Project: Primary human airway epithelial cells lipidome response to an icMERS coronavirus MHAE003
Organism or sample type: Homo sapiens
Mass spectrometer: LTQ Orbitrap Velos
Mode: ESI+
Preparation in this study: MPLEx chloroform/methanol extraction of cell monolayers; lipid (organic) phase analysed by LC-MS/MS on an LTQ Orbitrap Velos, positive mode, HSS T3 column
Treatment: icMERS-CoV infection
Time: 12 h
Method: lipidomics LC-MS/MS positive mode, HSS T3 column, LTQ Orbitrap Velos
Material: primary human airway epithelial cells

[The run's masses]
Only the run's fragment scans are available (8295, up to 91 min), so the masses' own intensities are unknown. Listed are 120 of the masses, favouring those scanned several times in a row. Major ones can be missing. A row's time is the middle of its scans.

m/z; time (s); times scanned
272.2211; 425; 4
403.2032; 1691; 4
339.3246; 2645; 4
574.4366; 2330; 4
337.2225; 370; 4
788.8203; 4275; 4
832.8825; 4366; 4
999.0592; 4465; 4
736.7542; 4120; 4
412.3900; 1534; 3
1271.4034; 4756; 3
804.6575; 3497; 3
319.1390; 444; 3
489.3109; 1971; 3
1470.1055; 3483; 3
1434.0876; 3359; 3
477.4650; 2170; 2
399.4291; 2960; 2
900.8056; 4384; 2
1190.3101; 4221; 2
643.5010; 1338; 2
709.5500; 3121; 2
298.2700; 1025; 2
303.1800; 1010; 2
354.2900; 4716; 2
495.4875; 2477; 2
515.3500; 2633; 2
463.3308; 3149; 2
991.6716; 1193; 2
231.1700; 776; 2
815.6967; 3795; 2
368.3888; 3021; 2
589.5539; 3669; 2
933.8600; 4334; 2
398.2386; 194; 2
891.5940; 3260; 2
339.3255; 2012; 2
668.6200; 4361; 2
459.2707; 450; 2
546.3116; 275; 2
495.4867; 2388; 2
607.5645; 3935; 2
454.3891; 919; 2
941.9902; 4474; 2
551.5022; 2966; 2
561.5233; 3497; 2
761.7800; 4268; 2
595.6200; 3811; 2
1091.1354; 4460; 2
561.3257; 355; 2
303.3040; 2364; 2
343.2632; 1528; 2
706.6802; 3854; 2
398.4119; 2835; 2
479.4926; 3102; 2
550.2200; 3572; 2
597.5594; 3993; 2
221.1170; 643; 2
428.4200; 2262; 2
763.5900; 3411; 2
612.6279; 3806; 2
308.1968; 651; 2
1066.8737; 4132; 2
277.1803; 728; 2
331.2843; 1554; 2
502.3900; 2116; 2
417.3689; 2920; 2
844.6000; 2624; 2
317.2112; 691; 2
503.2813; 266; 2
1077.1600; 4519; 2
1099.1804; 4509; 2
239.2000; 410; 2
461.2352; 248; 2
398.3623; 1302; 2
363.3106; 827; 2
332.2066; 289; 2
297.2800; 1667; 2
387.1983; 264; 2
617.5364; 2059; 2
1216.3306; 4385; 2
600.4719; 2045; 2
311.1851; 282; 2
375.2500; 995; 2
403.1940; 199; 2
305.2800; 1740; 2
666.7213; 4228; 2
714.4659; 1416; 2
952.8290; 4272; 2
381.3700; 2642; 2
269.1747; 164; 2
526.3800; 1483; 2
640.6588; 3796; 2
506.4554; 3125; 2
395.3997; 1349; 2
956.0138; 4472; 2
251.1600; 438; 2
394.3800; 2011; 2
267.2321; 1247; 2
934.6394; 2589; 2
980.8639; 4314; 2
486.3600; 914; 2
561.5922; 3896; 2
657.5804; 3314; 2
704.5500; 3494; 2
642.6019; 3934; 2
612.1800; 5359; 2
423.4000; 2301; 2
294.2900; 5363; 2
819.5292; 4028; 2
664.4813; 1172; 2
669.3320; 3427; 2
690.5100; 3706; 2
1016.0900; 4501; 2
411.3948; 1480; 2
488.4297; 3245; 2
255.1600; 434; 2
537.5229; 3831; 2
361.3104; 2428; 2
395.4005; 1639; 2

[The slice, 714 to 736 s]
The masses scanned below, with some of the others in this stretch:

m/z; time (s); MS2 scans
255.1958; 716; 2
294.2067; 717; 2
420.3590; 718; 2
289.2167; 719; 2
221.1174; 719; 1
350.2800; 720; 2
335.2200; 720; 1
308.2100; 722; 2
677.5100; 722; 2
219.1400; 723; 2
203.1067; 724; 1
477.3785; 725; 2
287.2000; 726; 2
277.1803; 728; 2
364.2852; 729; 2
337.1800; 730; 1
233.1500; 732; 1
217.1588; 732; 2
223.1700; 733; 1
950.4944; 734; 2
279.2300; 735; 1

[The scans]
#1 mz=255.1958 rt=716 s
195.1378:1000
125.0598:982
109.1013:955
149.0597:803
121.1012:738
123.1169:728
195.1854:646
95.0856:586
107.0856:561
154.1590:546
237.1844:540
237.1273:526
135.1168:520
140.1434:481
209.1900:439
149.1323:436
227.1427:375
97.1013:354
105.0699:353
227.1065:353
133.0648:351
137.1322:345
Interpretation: Ion C15H27O3+, likely [M+H]+ of C15H26O3; structure open. (p = 0.89).
Fragment ions:
- m/z 95.0856 C7H11+
- m/z 97.1013 C7H13+
- m/z 105.0699 C8H9+
- m/z 107.0856 C8H11+
- m/z 109.1013 C8H13+
- m/z 121.1012 C9H13+
- m/z 123.1169 C9H15+
- m/z 125.0598 C7H9O2+
- m/z 133.0648 C9H9O+
- m/z 135.1168 C10H15+
- m/z 137.1322 C10H17+
- m/z 149.1323 C11H17+
- m/z 195.1378 C12H19O2+
- m/z 209.1900 C14H25O+
- m/z 237.1844 C15H25O2+

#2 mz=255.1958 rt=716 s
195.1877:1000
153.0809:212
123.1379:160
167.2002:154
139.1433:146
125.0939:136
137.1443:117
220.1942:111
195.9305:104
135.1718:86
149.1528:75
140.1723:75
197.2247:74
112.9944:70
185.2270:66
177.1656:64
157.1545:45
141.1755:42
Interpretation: Composition C15H27O3+; not identified further. A better scan would help confirm this. Much of the strong signal is not assigned to this ion.

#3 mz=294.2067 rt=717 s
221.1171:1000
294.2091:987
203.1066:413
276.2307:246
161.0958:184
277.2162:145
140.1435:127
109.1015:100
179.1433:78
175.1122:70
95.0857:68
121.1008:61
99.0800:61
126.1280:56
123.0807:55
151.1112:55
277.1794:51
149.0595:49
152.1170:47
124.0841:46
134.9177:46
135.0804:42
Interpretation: Ranked ion formulas (unconfirmed): C17H28NO3+, score 0.55. Under C17H28NO3+: assigned product ions: 277.1794 C17H25O3+, 221.1171 C13H17O3+, 179.1433 C12H19O+, 175.1122 C12H15O+, 161.0958 C11H13O+, 151.1112 C10H15O+, 149.0595 C9H9O2+, 140.1435 C9H18N+, 135.0804 C9H11O+, 126.1280 C8H16N+, 123.0807 C8H11O+, 121.1008 C9H13+, 109.1015 C8H13+, 99.0800 C6H11O+, 95.0857 C7H11+. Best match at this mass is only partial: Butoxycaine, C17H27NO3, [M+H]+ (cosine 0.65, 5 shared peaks).

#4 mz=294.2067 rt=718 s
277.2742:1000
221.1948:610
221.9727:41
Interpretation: Tentative composition C17H28NO3+. A better scan would help confirm this. Much of the strong signal is not assigned to this ion.

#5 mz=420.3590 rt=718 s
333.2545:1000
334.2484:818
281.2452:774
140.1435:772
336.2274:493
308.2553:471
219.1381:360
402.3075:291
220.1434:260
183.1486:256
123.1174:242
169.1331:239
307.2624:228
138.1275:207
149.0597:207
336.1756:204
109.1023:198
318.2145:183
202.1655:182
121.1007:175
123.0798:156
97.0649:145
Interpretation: Low-mass fragments fit 140.1435 C9H18N+, 138.1275 C9H16N+, 123.1174 C9H15+, 121.1007 C9H13+. Ranked ion formulas (unconfirmed): C25H46N3O2+, score 0.08.

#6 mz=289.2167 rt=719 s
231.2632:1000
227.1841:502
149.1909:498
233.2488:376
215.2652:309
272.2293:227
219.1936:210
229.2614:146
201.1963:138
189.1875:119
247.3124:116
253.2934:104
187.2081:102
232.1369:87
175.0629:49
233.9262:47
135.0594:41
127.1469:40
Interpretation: Composition C19H29O2+; not identified further. A better scan would help confirm this. Much of the strong signal is not assigned to this ion.

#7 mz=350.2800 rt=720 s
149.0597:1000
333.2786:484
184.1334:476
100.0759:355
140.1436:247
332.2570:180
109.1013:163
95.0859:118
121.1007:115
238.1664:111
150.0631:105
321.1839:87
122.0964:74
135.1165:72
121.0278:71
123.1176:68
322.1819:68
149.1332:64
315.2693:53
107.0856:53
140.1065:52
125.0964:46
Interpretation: Low-mass fragments fit 149.1332 C11H17+, 140.1436 C9H18N+, 135.1165 C10H15+, 123.1176 C9H15+, 122.0964 C8H12N+, 121.1007 C9H13+, 109.1013 C8H13+, 107.0856 C8H11+, 95.0859 C7H11+.

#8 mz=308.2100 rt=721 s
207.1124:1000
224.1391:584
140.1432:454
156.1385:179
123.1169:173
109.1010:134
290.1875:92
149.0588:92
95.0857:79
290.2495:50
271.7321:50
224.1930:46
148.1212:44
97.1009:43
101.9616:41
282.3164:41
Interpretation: Low-mass fragments fit 140.1432 C9H18N+, 123.1169 C9H15+, 109.1010 C8H13+, 95.0857 C7H11+.

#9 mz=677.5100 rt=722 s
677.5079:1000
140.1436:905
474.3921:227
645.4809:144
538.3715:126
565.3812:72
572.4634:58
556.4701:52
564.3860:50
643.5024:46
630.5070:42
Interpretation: Tentative composition C37H74O8P+. A better scan would help confirm this.

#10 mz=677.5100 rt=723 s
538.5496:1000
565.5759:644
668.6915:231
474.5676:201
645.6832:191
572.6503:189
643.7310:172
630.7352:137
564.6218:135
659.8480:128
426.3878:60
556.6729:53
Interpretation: Reads as inorganic or metal-containing ion. (p = 0.65)

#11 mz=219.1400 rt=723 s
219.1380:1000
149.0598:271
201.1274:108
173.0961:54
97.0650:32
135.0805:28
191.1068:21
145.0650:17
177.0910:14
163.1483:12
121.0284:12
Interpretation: Ion C14H19O2+, likely [M+H]+ of C14H18O2; structure open. (p = 0.75).
Fragment ions:
- m/z 97.0650 C6H9O+
- m/z 121.0284 C7H5O2+
- m/z 135.0805 C9H11O+
- m/z 145.0650 C10H9O+
- m/z 149.0598 C9H9O2+
- m/z 163.1483 C12H19+
- m/z 173.0961 C12H13O+
- m/z 177.0910 C11H13O2+
- m/z 191.1068 C12H15O2+
- m/z 201.1274 C14H17O+
- m/z 219.1380 C14H19O2+ precursor

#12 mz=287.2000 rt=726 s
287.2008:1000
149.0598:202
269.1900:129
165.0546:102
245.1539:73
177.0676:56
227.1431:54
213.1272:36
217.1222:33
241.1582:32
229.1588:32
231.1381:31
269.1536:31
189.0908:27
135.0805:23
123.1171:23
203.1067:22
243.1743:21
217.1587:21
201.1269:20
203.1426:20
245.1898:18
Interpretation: Ion C19H27O2+, likely [M+H]+ of C19H26O2; structure open. (p = 0.92).
Fragment ions:
- m/z 123.1171 C9H15+
- m/z 135.0805 C9H11O+
- m/z 149.0598 C9H9O2+
- m/z 189.0908 C12H13O2+
- m/z 201.1269 C14H17O+
- m/z 203.1067 C13H15O2+
- m/z 203.1426 C14H19O+
- m/z 213.1272 C15H17O+
- m/z 217.1222 C14H17O2+
- m/z 217.1587 C15H21O+
- m/z 227.1431 C16H19O+
- m/z 229.1588 C16H21O+
- m/z 231.1381 C15H19O2+
- m/z 241.1582 C17H21O+
- m/z 243.1743 C17H23O+
- m/z 245.1539 C16H21O2+
- m/z 245.1898 C17H25O+
- m/z 269.1900 C19H25O+
- m/z 287.2008 C19H27O2+ precursor

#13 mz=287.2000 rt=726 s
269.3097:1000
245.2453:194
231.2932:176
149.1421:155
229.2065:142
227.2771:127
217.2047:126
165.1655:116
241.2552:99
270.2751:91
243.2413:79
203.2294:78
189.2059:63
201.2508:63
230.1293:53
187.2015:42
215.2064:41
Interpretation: Composition C19H27O2+; not identified further. A better scan would help confirm this. Much of the strong signal is not assigned to this ion.

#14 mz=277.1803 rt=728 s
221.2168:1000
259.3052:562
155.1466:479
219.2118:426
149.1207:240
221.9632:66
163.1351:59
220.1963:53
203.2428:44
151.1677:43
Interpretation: Composition C17H25O3+; not identified further. A better scan would help confirm this. Much of the strong signal is not assigned to this ion.

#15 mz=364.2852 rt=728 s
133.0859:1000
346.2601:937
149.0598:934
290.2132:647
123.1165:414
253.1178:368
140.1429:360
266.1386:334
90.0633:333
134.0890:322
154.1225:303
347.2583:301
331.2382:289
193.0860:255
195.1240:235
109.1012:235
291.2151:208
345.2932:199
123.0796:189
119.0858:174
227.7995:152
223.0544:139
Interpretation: Neutral losses: NH3 to 347.2583. Low-mass fragments fit 140.1429 C9H18N+, 123.1165 C9H15+, 119.0858 C9H11+, 109.1012 C8H13+.

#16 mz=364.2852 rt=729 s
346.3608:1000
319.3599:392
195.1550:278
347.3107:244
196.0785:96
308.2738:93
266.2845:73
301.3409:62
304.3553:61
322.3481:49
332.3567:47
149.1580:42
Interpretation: Tentative composition C22H38NO3+. A better scan would help confirm this. Much of the strong signal is not assigned to this ion.

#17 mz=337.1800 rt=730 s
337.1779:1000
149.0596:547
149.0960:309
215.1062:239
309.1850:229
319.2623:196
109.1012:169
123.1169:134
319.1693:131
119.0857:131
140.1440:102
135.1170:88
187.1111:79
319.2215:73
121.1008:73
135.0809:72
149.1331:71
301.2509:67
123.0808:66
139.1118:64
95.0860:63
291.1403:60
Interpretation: Neutral losses: H2O to 319.1693, CO to 309.1850, C2H6O to 291.1403. Low-mass fragments fit 149.1331 C11H17+, 140.1440 C9H18N+, 135.1170 C10H15+, 135.0809 C9H11O+, 123.1169 C9H15+, 123.0808 C8H11O+, 121.1008 C9H13+, 119.0857 C9H11+, 109.1012 C8H13+, 95.0860 C7H11+.

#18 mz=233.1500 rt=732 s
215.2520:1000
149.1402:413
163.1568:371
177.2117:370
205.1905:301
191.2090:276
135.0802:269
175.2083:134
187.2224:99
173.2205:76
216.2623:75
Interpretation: Tentative composition C13H22NaO2+. Another ion of the same compound would help confirm this. Much of the strong signal is not assigned to this ion.

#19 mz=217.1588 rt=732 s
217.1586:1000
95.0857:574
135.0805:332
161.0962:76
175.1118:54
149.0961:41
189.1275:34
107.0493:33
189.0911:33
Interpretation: Ion C15H21O+, likely [M+H]+ of C15H20O; structure open. (p = 0.85).
Fragment ions:
- m/z 95.0857 C7H11+
- m/z 107.0493 C7H7O+
- m/z 135.0805 C9H11O+
- m/z 149.0961 C10H13O+
- m/z 161.0962 C11H13O+
- m/z 175.1118 C12H15O+
- m/z 189.1275 C13H17O+
- m/z 217.1586 C15H21O+ precursor

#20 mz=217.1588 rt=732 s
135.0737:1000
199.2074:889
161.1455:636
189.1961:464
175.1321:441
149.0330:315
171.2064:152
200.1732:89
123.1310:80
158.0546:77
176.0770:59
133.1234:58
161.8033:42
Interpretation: Tentative composition C15H21O+. A better scan would help confirm this. Much of the strong signal is not assigned to this ion.

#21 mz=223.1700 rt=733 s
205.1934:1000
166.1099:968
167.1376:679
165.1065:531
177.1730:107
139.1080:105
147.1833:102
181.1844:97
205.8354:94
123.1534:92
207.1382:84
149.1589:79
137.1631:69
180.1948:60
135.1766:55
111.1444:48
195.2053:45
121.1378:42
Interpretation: Tentative composition C14H23O2+. A better scan would help confirm this. Much of the strong signal is not assigned to this ion.

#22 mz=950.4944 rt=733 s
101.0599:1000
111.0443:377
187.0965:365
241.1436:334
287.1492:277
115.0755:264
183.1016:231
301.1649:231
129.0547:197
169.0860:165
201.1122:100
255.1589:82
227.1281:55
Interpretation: Tentative composition C45H76NO20+. (p = 0.51).
Fragment ions:
- m/z 101.0599 C5H9O2+
- m/z 111.0443 C6H7O2+
- m/z 115.0755 C6H11O2+
- m/z 129.0547 C6H9O3+
- m/z 169.0860 C9H13O3+
- m/z 183.1016 C10H15O3+
- m/z 187.0965 C9H15O4+
- m/z 201.1122 C10H17O4+
- m/z 227.1281 C12H19O4+
- m/z 241.1436 C13H21O4+
- m/z 255.1589 C14H23O4+
- m/z 287.1492 C14H23O6+
- m/z 301.1649 C15H25O6+

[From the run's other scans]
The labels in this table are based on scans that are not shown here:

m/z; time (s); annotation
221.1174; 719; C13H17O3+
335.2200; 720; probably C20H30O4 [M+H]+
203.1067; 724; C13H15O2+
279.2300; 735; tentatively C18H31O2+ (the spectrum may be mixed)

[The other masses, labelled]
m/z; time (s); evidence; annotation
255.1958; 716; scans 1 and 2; probably C15H26O3 [M+H]+
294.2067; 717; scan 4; tentatively C17H28NO3+ (the spectrum may be mixed)
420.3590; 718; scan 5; no label
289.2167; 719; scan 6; probably C19H29O2+ (the spectrum may be mixed)
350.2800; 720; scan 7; no label
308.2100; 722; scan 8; no label
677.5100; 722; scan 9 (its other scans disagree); tentatively C37H74O8P+
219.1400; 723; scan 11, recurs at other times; probably C14H18O2 [M+H]+ (perhaps background, or a peak's tail)
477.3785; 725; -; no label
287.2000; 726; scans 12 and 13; probably C19H26O2 [M+H]+
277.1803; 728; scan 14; probably C17H25O3+ (the spectrum may be mixed)
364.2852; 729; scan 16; tentatively C22H38NO3+ (the spectrum may be mixed)
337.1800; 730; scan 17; no label
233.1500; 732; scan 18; tentatively C13H22NaO2+ (the spectrum may be mixed)
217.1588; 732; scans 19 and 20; probably C15H20O [M+H]+
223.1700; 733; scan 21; tentatively C14H23O2+ (the spectrum may be mixed)
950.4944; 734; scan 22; tentatively C45H76NO20+